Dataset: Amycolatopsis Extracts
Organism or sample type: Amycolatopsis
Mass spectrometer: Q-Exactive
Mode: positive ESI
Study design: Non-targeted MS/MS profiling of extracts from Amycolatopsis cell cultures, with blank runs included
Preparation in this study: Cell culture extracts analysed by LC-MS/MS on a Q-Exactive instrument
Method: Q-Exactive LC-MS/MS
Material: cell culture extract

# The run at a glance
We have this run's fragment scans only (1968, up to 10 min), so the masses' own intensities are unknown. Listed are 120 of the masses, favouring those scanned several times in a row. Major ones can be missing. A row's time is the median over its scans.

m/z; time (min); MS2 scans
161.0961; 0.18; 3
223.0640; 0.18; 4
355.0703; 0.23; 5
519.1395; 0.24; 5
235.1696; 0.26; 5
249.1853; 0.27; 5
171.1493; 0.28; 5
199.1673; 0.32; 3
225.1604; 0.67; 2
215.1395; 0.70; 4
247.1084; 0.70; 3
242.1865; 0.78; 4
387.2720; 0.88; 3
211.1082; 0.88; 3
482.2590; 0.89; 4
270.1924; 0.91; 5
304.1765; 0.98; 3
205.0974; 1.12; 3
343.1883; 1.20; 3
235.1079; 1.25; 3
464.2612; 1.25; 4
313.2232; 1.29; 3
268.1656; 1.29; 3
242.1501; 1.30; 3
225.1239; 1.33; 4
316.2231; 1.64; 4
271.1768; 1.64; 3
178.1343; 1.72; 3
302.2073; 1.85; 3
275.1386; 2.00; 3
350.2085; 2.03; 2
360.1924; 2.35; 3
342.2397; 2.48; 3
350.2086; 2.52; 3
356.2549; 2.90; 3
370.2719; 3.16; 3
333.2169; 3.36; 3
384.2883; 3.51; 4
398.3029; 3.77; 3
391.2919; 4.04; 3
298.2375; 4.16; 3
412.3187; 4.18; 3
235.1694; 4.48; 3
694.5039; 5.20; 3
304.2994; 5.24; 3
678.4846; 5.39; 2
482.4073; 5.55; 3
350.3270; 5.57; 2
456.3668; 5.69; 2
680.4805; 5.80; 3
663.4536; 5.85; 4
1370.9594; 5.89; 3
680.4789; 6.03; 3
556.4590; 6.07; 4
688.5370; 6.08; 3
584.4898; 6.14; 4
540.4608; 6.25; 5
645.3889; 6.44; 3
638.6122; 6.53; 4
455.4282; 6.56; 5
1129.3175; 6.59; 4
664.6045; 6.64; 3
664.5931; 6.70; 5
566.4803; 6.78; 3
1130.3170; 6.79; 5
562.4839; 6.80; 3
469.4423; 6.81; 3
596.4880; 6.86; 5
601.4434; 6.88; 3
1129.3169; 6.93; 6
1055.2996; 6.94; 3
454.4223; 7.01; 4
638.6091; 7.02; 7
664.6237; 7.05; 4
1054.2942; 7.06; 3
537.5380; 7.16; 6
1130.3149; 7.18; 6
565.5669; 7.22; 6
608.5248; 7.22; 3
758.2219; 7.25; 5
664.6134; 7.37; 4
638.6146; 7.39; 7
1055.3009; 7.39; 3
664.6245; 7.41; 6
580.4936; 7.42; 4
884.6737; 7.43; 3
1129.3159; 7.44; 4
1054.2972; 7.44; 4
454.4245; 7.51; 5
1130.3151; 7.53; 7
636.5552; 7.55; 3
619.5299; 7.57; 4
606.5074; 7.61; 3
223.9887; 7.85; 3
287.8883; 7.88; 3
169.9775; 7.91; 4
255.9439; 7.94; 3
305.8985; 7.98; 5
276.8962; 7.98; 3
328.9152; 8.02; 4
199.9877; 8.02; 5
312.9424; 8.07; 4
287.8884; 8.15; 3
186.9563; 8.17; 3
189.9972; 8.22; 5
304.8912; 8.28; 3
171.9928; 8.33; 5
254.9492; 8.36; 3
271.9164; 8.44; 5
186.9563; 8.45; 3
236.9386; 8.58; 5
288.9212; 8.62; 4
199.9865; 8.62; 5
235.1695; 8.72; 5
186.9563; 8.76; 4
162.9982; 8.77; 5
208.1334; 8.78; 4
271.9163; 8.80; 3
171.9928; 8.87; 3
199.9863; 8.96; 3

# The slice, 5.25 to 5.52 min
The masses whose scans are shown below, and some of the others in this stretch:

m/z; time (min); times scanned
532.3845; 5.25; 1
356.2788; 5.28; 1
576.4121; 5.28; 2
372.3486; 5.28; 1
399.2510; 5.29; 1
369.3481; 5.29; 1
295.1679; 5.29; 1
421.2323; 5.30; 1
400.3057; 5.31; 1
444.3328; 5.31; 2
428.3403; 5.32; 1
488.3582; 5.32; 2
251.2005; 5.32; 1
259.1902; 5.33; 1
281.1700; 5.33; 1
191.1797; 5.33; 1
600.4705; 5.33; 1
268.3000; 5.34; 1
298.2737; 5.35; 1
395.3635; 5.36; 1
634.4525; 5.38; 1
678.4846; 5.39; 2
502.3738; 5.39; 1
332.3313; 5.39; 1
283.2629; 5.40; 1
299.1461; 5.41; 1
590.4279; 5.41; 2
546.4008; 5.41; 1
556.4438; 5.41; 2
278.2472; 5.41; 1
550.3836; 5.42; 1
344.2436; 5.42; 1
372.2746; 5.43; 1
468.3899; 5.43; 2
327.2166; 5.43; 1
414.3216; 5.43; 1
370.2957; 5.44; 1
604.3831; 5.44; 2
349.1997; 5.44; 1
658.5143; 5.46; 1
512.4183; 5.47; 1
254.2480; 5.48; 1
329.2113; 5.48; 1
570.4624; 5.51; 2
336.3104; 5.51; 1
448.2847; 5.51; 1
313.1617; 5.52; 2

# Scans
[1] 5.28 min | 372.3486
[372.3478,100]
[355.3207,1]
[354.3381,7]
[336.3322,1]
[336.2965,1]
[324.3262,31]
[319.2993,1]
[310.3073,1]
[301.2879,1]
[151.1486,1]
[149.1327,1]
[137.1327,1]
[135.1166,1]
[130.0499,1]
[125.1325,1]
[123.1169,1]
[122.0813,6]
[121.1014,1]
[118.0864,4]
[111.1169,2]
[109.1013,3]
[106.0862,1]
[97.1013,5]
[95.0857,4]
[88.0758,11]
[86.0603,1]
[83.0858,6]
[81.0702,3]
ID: Ion formula C22H46NO3+; adduct and structure open.
Possible structures for C22H45NO3 [M+H]+ (probability): N,N-bis(2-hydroxyethyl)octadec-9-en-1-amine oxide, CCCCCCCCC=CCCCCCCCC[N+]([O-])(CCO)CCO 12% | something else 88%
Peak assignments: 81.0702 = C6H9+ | 83.0858 = C6H11+ | 86.0603 = C4H8NO+ | 88.0758 = C4H10NO+ | 95.0857 = C7H11+ | 97.1013 = C7H13+ | 109.1013 = C8H13+ | 111.1169 = C8H15+ | 118.0864 = C5H12NO2+ | 121.1014 = C9H13+ | 122.0813 = C4H12NO3+ | 123.1169 = C9H15+ | 319.2993 = C22H39O+ | 324.3262 = C21H42NO+ | 354.3381 = C22H44NO2+ | 372.3478 = C22H46NO3+ precursor

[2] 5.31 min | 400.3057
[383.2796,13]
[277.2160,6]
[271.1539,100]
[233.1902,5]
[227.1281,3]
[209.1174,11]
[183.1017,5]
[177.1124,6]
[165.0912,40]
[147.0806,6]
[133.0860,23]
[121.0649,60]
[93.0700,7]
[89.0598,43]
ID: Likely Triton X-45(n=4), CC(C)(C)CC(C)(C)c1ccc(OCCOCCOCCOCCO)cc1 (C22H38O5, [M+NH4]+). Likely class: Benzene and substituted derivatives.
Possible structures for C22H38O5 [M+NH4]+ (probability): Triton X-45(n=4), CC(C)(C)CC(C)(C)c1ccc(OCCOCCOCCOCCO)cc1 79% | something else 21%
Peak assignments: 93.0700 = C7H9+ | 121.0649 = C8H9O+ | 147.0806 = C10H11O+ | 165.0912 = C10H13O2+ | 183.1017 = C10H15O3+ | 209.1174 = C12H17O3+ | 271.1539 = C14H23O5+ | 383.2796 = C22H39O5+

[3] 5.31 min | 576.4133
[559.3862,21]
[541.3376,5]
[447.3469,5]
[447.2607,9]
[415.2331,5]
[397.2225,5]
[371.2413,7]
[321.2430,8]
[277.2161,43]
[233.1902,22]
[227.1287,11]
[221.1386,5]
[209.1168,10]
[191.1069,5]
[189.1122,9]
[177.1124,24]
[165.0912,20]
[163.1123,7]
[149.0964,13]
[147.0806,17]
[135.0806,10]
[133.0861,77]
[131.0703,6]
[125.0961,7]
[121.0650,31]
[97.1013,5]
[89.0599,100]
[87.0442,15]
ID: [M+NH4]+ of C30H54O9; best candidate, uncertain: Anapoe-X-114, CC(C)(C)CC(C)(C)c1ccc(OCCOCCOCCOCCOCCOCCOCCOCCO)cc1.
Possible structures for C30H54O9 [M+NH4]+ (probability): Anapoe-X-114, CC(C)(C)CC(C)(C)c1ccc(OCCOCCOCCOCCOCCOCCOCCOCCO)cc1 52% | CCCCCCCCc1ccc(OCCOCCOCCOCCOCCOCCOCCOCCO)cc1 11% | something else 37%
Peak assignments: 87.0442 = C4H7O2+ | 89.0599 = C4H9O2+ | 97.1013 = C7H13+ | 121.0650 = C8H9O+ | 125.0961 = C8H13O+ | 131.0703 = C6H11O3+ | 133.0861 = C6H13O3+ | 135.0806 = C9H11O+ | 147.0806 = C10H11O+ | 149.0964 = C10H13O+ | 163.1123 = C11H15O+ | 165.0912 = C10H13O2+ | 177.1124 = C8H17O4+ | 189.1122 = C9H17O4+ | 191.1069 = C12H15O2+ | 209.1168 = C12H17O3+ | 221.1386 = C10H21O5+ | 227.1287 = C12H19O4+ | 233.1902 = C16H25O+ | 277.2161 = C18H29O2+ | 447.2607 = C22H39O9+ | 447.3469 = C28H47O4+ | 559.3862 = C30H55O9+

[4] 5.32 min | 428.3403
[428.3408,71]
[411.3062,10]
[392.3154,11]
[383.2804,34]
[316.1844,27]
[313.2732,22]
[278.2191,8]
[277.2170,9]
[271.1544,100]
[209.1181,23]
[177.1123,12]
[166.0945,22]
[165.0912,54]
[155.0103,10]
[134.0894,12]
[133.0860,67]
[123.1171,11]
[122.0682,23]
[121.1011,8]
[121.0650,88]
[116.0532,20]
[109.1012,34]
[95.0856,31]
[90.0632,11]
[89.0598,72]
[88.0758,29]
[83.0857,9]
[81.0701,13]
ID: By mass alone: 133.0860 C6H13O3+, 123.1171 C9H15+, 121.1011 C9H13+, 121.0650 C8H9O+, 109.1012 C8H13+, 95.0856 C7H11+, 89.0598 C4H9O2+, 88.0758 C4H10NO+, 83.0857 C6H11+, 81.0701 C6H9+.

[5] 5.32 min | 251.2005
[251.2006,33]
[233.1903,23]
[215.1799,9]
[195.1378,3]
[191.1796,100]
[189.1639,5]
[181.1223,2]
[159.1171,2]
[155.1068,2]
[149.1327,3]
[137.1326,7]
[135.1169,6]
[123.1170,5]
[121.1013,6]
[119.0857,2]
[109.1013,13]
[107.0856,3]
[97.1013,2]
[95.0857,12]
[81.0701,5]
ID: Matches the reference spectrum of Sclareolide. Formula C16H26O2, ion [M+H]+, structure CC1(C)CCCC2(C)C1CCC1(C)OC(=O)CC12. Compound class: Organoheterocyclic compounds > Naphthofurans.
Peak assignments: 81.0701 = C6H9+ | 95.0857 = C7H11+ | 97.1013 = C7H13+ | 107.0856 = C8H11+ | 109.1013 = C8H13+ | 119.0857 = C9H11+ | 121.1013 = C9H13+ | 123.1170 = C9H15+ | 135.1169 = C10H15+ | 137.1326 = C10H17+ | 149.1327 = C11H17+ | 155.1068 = C9H15O2+ | 181.1223 = C11H17O2+ | 189.1639 = C14H21+ | 191.1796 = C14H23+ | 195.1378 = C12H19O2+ | 215.1799 = C16H23+ | 233.1903 = C16H25O+ | 251.2006 = C16H27O2+ precursor

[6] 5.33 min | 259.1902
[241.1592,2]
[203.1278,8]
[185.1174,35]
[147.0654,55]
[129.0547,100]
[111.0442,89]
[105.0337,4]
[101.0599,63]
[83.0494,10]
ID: dibutyladipate, C14H26O4, [M+H]+, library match (level 2). SMILES CCCCOC(=O)CCCCC(=O)OCCCC. (Fatty Acyls).
Peak assignments: 83.0494 = C5H7O+ | 101.0599 = C5H9O2+ | 105.0337 = C7H5O+ | 111.0442 = C6H7O2+ | 129.0547 = C6H9O3+ | 147.0654 = C6H11O4+ | 185.1174 = C10H17O3+ | 203.1278 = C10H19O4+

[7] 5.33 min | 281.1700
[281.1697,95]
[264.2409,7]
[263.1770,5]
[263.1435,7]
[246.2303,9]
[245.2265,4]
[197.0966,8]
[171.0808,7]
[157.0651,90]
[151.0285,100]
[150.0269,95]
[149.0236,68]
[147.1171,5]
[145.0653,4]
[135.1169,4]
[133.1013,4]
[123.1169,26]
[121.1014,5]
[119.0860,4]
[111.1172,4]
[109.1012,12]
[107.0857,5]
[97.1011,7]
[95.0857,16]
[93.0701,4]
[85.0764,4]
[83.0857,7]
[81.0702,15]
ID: By mass alone: 123.1169 C9H15+, 109.1012 C8H13+, 107.0857 C8H11+, 97.1011 C7H13+, 95.0857 C7H11+, 83.0857 C6H11+, 81.0702 C6H9+.

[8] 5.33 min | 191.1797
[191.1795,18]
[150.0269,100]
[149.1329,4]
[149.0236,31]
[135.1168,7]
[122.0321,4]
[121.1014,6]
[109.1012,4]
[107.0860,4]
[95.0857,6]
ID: Ion formula C14H23+; adduct and structure open. Some main peaks are unassigned, so the spectrum may be mixed.

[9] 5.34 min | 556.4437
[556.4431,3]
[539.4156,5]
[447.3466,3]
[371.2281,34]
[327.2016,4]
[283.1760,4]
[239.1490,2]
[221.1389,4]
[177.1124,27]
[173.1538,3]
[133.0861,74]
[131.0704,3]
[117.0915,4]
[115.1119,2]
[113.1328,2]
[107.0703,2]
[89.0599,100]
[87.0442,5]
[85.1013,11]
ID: Likely Octaethylene glycol monododecyl ether, CCCCCCCCCCCCOCCOCCOCCOCCOCCOCCOCCOCCO or a close isomer (C28H58O9, [M+NH4]+). Likely class: Organooxygen compounds.
Peak assignments: 85.1013 = C6H13+ | 87.0442 = C4H7O2+ | 89.0599 = C4H9O2+ | 133.0861 = C6H13O3+ | 177.1124 = C8H17O4+ | 283.1760 = C12H27O7+ | 371.2281 = C16H35O9+ | 539.4156 = C28H59O9+ | 556.4431 = C28H62NO9+ precursor

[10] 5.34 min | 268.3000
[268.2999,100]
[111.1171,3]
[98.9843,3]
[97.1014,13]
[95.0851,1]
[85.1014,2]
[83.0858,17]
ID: Ion formula C18H38N+; adduct and structure open.
Peak assignments: 83.0858 = C6H11+ | 85.1014 = C6H13+ | 95.0851 = C7H11+ | 97.1014 = C7H13+ | 111.1171 = C8H15+ | 268.2999 = C18H38N+ precursor

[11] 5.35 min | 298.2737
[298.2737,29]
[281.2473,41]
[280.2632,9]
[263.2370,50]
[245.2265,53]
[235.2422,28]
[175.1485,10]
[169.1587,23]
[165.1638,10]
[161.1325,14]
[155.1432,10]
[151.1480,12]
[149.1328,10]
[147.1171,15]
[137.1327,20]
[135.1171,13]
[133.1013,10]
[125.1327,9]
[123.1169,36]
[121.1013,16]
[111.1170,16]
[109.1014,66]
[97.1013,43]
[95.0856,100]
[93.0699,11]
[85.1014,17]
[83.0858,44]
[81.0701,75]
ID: Ion formula C18H36NO2+; adduct and structure open. Likely class: Fatty Acyls.
Peak assignments: 81.0701 = C6H9+ | 83.0858 = C6H11+ | 85.1014 = C6H13+ | 93.0699 = C7H9+ | 95.0856 = C7H11+ | 97.1013 = C7H13+ | 109.1014 = C8H13+ | 111.1170 = C8H15+ | 121.1013 = C9H13+ | 123.1169 = C9H15+ | 125.1327 = C9H17+ | 133.1013 = C10H13+ | 135.1171 = C10H15+ | 137.1327 = C10H17+ | 147.1171 = C11H15+ | 149.1328 = C11H17+ | 151.1480 = C11H19+ | 155.1432 = C10H19O+ | 161.1325 = C12H17+ | 165.1638 = C12H21+ | 169.1587 = C11H21O+ | 235.2422 = C17H31+ | 245.2265 = C18H29+ | 263.2370 = C18H31O+ | 280.2632 = C18H34NO+ | 281.2473 = C18H33O2+ | 298.2737 = C18H36NO2+ precursor

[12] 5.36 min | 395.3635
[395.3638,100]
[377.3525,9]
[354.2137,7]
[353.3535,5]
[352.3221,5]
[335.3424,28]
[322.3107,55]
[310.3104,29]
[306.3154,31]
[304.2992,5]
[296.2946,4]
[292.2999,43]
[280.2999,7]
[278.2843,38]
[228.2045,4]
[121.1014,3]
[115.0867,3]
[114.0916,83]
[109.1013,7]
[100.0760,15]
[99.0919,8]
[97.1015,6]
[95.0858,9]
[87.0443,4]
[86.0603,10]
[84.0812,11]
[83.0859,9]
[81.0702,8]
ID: Ion formula C24H47N2O2+; adduct and structure open.
Peak assignments: 81.0702 = C6H9+ | 83.0859 = C6H11+ | 84.0812 = C5H10N+ | 86.0603 = C4H8NO+ | 87.0443 = C4H7O2+ | 95.0858 = C7H11+ | 97.1015 = C7H13+ | 99.0919 = C5H11N2+ | 100.0760 = C5H10NO+ | 109.1013 = C8H13+ | 114.0916 = C6H12NO+ | 278.2843 = C19H36N+ | 280.2999 = C19H38N+ | 292.2999 = C20H38N+ | 296.2946 = C19H38NO+ | 304.2992 = C21H38N+ | 306.3154 = C21H40N+ | 310.3104 = C20H40NO+ | 322.3107 = C21H40NO+ | 335.3424 = C22H43N2+ | 352.3221 = C22H42NO2+ | 353.3535 = C22H45N2O+ | 377.3525 = C24H45N2O+ | 395.3638 = C24H47N2O2+ precursor

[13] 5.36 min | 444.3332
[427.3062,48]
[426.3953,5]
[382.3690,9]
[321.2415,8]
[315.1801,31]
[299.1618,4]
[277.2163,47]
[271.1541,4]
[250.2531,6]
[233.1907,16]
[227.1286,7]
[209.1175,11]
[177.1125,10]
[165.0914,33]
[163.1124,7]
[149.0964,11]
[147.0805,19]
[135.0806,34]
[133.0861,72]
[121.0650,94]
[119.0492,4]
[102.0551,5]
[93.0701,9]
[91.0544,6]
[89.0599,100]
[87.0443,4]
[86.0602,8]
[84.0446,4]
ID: Likely CC(C)(C)CC(C)(C)c1ccc(OCCOCCOCCOCCOCCO)cc1 (C24H42O6, [M+NH4]+).
Possible structures for C24H42O6 [M+NH4]+ (probability): CC(C)(C)CC(C)(C)c1ccc(OCCOCCOCCOCCOCCO)cc1 75% | something else 25%
Peak assignments: 91.0544 = C7H7+ | 93.0701 = C7H9+ | 119.0492 = C8H7O+ | 121.0650 = C8H9O+ | 135.0806 = C9H11O+ | 147.0805 = C10H11O+ | 149.0964 = C10H13O+ | 163.1124 = C11H15O+ | 165.0914 = C10H13O2+ | 209.1175 = C12H17O3+ | 227.1286 = C12H19O4+ | 233.1907 = C16H25O+ | 250.2531 = C17H32N+ | 315.1801 = C16H27O6+ | 427.3062 = C24H43O6+

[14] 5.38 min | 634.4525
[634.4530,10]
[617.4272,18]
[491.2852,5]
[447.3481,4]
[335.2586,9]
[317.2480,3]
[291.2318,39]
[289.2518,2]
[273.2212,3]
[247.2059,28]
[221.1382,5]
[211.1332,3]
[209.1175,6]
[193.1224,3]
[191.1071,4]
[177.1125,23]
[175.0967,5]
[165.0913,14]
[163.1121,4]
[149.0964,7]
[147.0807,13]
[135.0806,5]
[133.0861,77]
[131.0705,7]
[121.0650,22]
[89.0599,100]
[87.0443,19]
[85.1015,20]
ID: [M+NH4]+, C33H60O10, CCCCCCCCCc1ccc(OCCOCCOCCOCCOCCOCCOCCOCCOCCO)cc1, Nonoxynol-9 [level 2].
Peak assignments: 85.1015 = C6H13+ | 87.0443 = C4H7O2+ | 89.0599 = C4H9O2+ | 121.0650 = C8H9O+ | 131.0705 = C6H11O3+ | 133.0861 = C6H13O3+ | 135.0806 = C9H11O+ | 147.0807 = C10H11O+ | 149.0964 = C10H13O+ | 163.1121 = C11H15O+ | 165.0913 = C10H13O2+ | 175.0967 = C8H15O4+ | 177.1125 = C8H17O4+ | 191.1071 = C12H15O2+ | 193.1224 = C12H17O2+ | 209.1175 = C12H17O3+ | 211.1332 = C12H19O3+ | 221.1382 = C10H21O5+ | 247.2059 = C17H27O+ | 273.2212 = C19H29O+ | 291.2318 = C19H31O2+ | 335.2586 = C21H35O3+ | 491.2852 = C24H43O10+ | 617.4272 = C33H61O10+ | 634.4530 = C33H64NO10+ precursor

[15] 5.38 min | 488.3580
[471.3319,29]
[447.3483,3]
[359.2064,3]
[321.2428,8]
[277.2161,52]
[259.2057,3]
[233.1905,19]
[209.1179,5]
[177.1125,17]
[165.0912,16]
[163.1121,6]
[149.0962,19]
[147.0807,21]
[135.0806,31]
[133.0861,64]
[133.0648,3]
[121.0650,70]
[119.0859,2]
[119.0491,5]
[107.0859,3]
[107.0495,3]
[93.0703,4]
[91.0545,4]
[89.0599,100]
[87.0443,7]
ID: Likely CC(C)(C)CC(C)(C)c1ccc(OCCOCCOCCOCCOCCOCCO)cc1 (C26H46O7, [M+NH4]+). Likely class: Benzene and substituted derivatives.
Possible structures for C26H46O7 [M+NH4]+ (probability): CC(C)(C)CC(C)(C)c1ccc(OCCOCCOCCOCCOCCOCCO)cc1 76% | something else 24%
Peak assignments: 87.0443 = C4H7O2+ | 93.0703 = C7H9+ | 119.0491 = C8H7O+ | 121.0650 = C8H9O+ | 135.0806 = C9H11O+ | 147.0807 = C10H11O+ | 149.0962 = C10H13O+ | 163.1121 = C11H15O+ | 165.0912 = C10H13O2+ | 209.1179 = C12H17O3+ | 233.1905 = C16H25O+ | 471.3319 = C26H47O7+

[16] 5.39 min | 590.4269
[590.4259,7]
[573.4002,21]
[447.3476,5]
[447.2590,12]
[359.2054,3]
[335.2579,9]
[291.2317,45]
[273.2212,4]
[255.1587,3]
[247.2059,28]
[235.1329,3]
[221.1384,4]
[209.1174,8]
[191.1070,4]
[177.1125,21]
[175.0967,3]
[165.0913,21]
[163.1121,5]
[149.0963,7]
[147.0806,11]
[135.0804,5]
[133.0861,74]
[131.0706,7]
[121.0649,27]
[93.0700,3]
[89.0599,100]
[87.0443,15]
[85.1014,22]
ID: [M+NH4]+ of C31H56O9; a weak lead is CCCCCCCCCc1ccc(OCCOCCOCCOCCOCCOCCOCCOCCO)cc1 or something close to it. Likely class: Phenol ethers.
Possible structures for C31H56O9 [M+NH4]+ (probability): CCCCCCCCCc1ccc(OCCOCCOCCOCCOCCOCCOCCOCCO)cc1 30% | CCCCCCC(C)(C)c1ccc(OCCOCCOCCOCCOCCOCCOCCOCCO)cc1 20% | something else 50%
Peak assignments: 85.1014 = C6H13+ | 87.0443 = C4H7O2+ | 121.0649 = C8H9O+ | 131.0706 = C6H11O3+ | 135.0804 = C9H11O+ | 147.0806 = C10H11O+ | 149.0963 = C10H13O+ | 163.1121 = C11H15O+ | 165.0913 = C10H13O2+ | 209.1174 = C12H17O3+ | 247.2059 = C17H27O+ | 273.2212 = C19H29O+ | 291.2317 = C19H31O2+ | 447.2590 = C22H39O9+ | 447.3476 = C28H47O4+ | 573.4002 = C31H57O9+ | 590.4259 = C31H60NO9+ precursor

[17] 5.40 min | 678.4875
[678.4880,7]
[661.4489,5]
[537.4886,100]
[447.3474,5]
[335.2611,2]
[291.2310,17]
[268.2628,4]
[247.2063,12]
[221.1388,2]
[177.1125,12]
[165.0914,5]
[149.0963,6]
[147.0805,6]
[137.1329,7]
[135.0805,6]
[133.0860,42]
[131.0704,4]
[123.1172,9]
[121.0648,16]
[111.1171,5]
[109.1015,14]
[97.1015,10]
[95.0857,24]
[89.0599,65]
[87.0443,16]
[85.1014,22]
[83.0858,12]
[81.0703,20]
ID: By mass alone: 149.0963 C10H13O+, 137.1329 C10H17+, 135.0805 C9H11O+, 133.0860 C6H13O3+, 123.1172 C9H15+, 121.0648 C8H9O+, 111.1171 C8H15+, 109.1015 C8H13+, 97.1015 C7H13+, 95.0857 C7H11+, 89.0599 C4H9O2+, 87.0443 C4H7O2+, 85.1014 C6H13+, 83.0858 C6H11+, 81.0703 C6H9+.

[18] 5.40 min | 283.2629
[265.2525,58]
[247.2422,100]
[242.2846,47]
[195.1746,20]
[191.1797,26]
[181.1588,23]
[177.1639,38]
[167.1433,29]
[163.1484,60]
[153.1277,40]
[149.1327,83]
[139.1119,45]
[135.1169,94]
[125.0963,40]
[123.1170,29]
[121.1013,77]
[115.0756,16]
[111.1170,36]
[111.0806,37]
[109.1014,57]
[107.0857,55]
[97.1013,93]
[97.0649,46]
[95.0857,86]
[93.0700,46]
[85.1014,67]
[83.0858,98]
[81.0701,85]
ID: Ion formula C18H35O2+; adduct and structure open.
Peak assignments: 81.0701 = C6H9+ | 83.0858 = C6H11+ | 85.1014 = C6H13+ | 93.0700 = C7H9+ | 95.0857 = C7H11+ | 97.0649 = C6H9O+ | 97.1013 = C7H13+ | 107.0857 = C8H11+ | 109.1014 = C8H13+ | 111.0806 = C7H11O+ | 111.1170 = C8H15+ | 115.0756 = C6H11O2+ | 121.1013 = C9H13+ | 123.1170 = C9H15+ | 125.0963 = C8H13O+ | 135.1169 = C10H15+ | 139.1119 = C9H15O+ | 149.1327 = C11H17+ | 153.1277 = C10H17O+ | 167.1433 = C11H19O+ | 181.1588 = C12H21O+ | 195.1746 = C13H23O+ | 247.2422 = C18H31+ | 265.2525 = C18H33O+

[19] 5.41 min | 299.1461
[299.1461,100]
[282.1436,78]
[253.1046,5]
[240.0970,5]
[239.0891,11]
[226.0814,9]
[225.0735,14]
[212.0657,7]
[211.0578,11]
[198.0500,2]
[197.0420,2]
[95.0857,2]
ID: Likely formula C19H22OS ([M+H]+, ion C19H23OS+).
Peak assignments: 211.0578 = C14H11S+ | 225.0735 = C15H13S+ | 226.0814 = C15H14S+• | 239.0891 = C16H15S+ | 253.1046 = C17H17S+ | 282.1436 = C19H22S+• | 299.1461 = C19H23OS+ precursor

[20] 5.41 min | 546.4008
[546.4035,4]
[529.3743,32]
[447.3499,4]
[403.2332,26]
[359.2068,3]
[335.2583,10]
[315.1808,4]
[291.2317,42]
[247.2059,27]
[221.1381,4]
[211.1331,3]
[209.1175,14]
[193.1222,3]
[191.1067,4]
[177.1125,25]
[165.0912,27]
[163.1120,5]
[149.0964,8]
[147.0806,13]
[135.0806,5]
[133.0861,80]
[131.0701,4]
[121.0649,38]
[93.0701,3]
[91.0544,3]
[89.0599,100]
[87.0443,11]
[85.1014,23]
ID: [M+NH4]+ of C29H52O8; a weak lead is CCCCCCCCCc1ccc(OCCOCCOCCOCCOCCOCCOCCO)cc1 or something close to it. Likely class: Benzene and substituted derivatives.
Possible structures for C29H52O8 [M+NH4]+ (probability): CCCCCCCCCc1ccc(OCCOCCOCCOCCOCCOCCOCCO)cc1 22% | CCCCCCC(C)(C)c1ccc(OCCOCCOCCOCCOCCOCCOCCO)cc1 18% | something else 60%
Peak assignments: 85.1014 = C6H13+ | 87.0443 = C4H7O2+ | 121.0649 = C8H9O+ | 135.0806 = C9H11O+ | 147.0806 = C10H11O+ | 149.0964 = C10H13O+ | 163.1120 = C11H15O+ | 165.0912 = C10H13O2+ | 209.1175 = C12H17O3+ | 247.2059 = C17H27O+ | 291.2317 = C19H31O2+ | 315.1808 = C16H27O6+ | 403.2332 = C20H35O8+ | 529.3743 = C29H53O8+ | 546.4035 = C29H56NO8+ precursor

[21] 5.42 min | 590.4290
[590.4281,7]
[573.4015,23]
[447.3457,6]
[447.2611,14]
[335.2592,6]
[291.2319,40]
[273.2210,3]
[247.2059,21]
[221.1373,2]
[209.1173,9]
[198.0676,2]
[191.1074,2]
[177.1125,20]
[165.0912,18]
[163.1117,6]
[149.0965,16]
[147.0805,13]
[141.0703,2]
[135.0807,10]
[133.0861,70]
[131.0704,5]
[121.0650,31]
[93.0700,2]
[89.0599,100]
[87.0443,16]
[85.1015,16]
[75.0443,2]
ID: [M+NH4]+ of C31H56O9; a weak lead is CCCCCCCCCc1ccc(OCCOCCOCCOCCOCCOCCOCCOCCO)cc1 or something close to it. Likely class: Phenol ethers.
Possible structures for C31H56O9 [M+NH4]+ (probability): CCCCCCCCCc1ccc(OCCOCCOCCOCCOCCOCCOCCOCCO)cc1 30% | CCCCCCC(C)(C)c1ccc(OCCOCCOCCOCCOCCOCCOCCOCCO)cc1 20% | something else 50%
Peak assignments: 85.1015 = C6H13+ | 87.0443 = C4H7O2+ | 121.0650 = C8H9O+ | 131.0704 = C6H11O3+ | 135.0807 = C9H11O+ | 147.0805 = C10H11O+ | 149.0965 = C10H13O+ | 163.1117 = C11H15O+ | 165.0912 = C10H13O2+ | 209.1173 = C12H17O3+ | 247.2059 = C17H27O+ | 291.2319 = C19H31O2+ | 447.2611 = C22H39O9+ | 447.3457 = C28H47O4+ | 573.4015 = C31H57O9+ | 590.4281 = C31H60NO9+ precursor

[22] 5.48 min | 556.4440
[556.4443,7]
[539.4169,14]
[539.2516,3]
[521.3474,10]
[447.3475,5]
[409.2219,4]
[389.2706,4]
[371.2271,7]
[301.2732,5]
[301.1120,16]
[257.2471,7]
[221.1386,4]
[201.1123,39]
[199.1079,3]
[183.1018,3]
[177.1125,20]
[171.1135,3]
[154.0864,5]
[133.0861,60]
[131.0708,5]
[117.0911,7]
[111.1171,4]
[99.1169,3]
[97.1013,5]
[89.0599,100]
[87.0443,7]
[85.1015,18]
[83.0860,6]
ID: [M+NH4]+ of C28H58O9; a weak lead is Octaethylene glycol monododecyl ether, CCCCCCCCCCCCOCCOCCOCCOCCOCCOCCOCCOCCO or something close to it. Likely class: Organooxygen compounds. This scan alone may not settle the call.
Peak assignments: 83.0860 = C6H11+ | 85.1015 = C6H13+ | 87.0443 = C4H7O2+ | 89.0599 = C4H9O2+ | 97.1013 = C7H13+ | 117.0911 = C6H13O2+ | 131.0708 = C6H11O3+ | 133.0861 = C6H13O3+ | 154.0864 = C8H12NO2+ | 177.1125 = C8H17O4+ | 201.1123 = C10H17O4+ | 221.1386 = C10H21O5+ | 257.2471 = C16H33O2+ | 301.2732 = C18H37O3+ | 371.2271 = C16H35O9+ | 539.4169 = C28H59O9+ | 556.4443 = C28H62NO9+ precursor

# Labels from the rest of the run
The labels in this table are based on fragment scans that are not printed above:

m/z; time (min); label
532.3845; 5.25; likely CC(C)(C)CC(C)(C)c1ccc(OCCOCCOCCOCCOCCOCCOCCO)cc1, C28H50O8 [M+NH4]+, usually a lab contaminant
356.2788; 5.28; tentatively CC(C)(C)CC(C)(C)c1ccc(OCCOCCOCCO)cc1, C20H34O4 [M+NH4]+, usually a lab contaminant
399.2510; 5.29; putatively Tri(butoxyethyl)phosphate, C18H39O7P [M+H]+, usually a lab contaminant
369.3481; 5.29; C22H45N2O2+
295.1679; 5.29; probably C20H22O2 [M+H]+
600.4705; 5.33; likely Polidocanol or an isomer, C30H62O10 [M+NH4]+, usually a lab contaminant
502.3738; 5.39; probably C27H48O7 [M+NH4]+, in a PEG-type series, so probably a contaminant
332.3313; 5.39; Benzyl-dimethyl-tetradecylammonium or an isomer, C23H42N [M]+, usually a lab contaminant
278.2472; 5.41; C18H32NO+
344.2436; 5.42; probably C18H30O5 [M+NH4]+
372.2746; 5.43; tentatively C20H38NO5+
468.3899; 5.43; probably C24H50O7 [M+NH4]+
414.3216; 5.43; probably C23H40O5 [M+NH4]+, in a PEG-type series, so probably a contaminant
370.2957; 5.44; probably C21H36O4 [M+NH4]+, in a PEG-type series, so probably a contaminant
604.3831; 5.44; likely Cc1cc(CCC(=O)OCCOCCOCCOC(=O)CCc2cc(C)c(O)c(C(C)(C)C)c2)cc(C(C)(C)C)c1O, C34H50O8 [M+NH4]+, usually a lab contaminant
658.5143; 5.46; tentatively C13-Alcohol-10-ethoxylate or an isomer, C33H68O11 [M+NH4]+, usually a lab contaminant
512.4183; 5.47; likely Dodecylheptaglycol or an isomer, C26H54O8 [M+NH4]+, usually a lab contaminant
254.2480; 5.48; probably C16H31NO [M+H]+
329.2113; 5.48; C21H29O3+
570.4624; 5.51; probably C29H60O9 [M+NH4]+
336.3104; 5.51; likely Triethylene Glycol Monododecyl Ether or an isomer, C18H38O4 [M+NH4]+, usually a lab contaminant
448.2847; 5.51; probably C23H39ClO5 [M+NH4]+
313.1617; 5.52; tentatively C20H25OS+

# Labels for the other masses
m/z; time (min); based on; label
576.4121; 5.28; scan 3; tentatively Anapoe-X-114, C30H54O9 [M+NH4]+, usually a lab contaminant
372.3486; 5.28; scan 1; C22H46NO3+
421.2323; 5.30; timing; probably [M+Na]+ of the molecule that gives 399.2510 (putatively Tri(butoxyethyl)phosphate), usually a lab contaminant
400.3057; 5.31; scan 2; likely Triton X-45(n=4), C22H38O5 [M+NH4]+, usually a lab contaminant
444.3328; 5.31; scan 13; likely CC(C)(C)CC(C)(C)c1ccc(OCCOCCOCCOCCOCCO)cc1, C24H42O6 [M+NH4]+, usually a lab contaminant
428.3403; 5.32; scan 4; unlabelled
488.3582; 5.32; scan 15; likely CC(C)(C)CC(C)(C)c1ccc(OCCOCCOCCOCCOCCOCCO)cc1, C26H46O7 [M+NH4]+, usually a lab contaminant
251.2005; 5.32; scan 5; putatively Sclareolide, C16H26O2 [M+H]+
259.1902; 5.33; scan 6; putatively dibutyladipate, C14H26O4 [M+H]+, usually a lab contaminant
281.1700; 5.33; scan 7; unlabelled
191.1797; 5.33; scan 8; probably C14H23+ (the spectrum may be mixed)
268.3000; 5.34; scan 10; C18H38N+
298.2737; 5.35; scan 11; C18H36NO2+
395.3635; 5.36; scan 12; C24H47N2O2+
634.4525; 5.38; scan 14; putatively Nonoxynol-9, C33H60O10 [M+NH4]+, usually a lab contaminant
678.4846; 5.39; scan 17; unlabelled
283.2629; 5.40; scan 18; C18H35O2+
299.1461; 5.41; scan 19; probably C19H22OS [M+H]+
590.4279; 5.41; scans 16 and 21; tentatively CCCCCCCCCc1ccc(OCCOCCOCCOCCOCCOCCOCCOCCO)cc1 or an isomer, C31H56O9 [M+NH4]+, usually a lab contaminant
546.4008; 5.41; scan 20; tentatively CCCCCCCCCc1ccc(OCCOCCOCCOCCOCCOCCOCCO)cc1 or an isomer, C29H52O8 [M+NH4]+, usually a lab contaminant
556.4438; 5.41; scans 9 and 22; likely Octaethylene glycol monododecyl ether or an isomer, C28H58O9 [M+NH4]+, usually a lab contaminant
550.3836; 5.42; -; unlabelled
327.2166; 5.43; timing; probably [M+H]+ of the molecule that gives 344.2436 (C18H30O5)
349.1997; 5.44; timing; probably [M+Na]+ of the molecule that gives 344.2436 (C18H30O5)

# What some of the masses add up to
- At 5.29 min, 2 masses probably come from one molecule, putatively Tri(butoxyethyl)phosphate (C18H39O7P), usually a lab contaminant: 399.2510 [M+H]+ and 421.2323 [M+Na]+.
- At 5.42 min, 3 masses probably come from one molecule, C18H30O5: 344.2436 [M+NH4]+, 327.2166 [M+H]+ and 349.1997 [M+Na]+.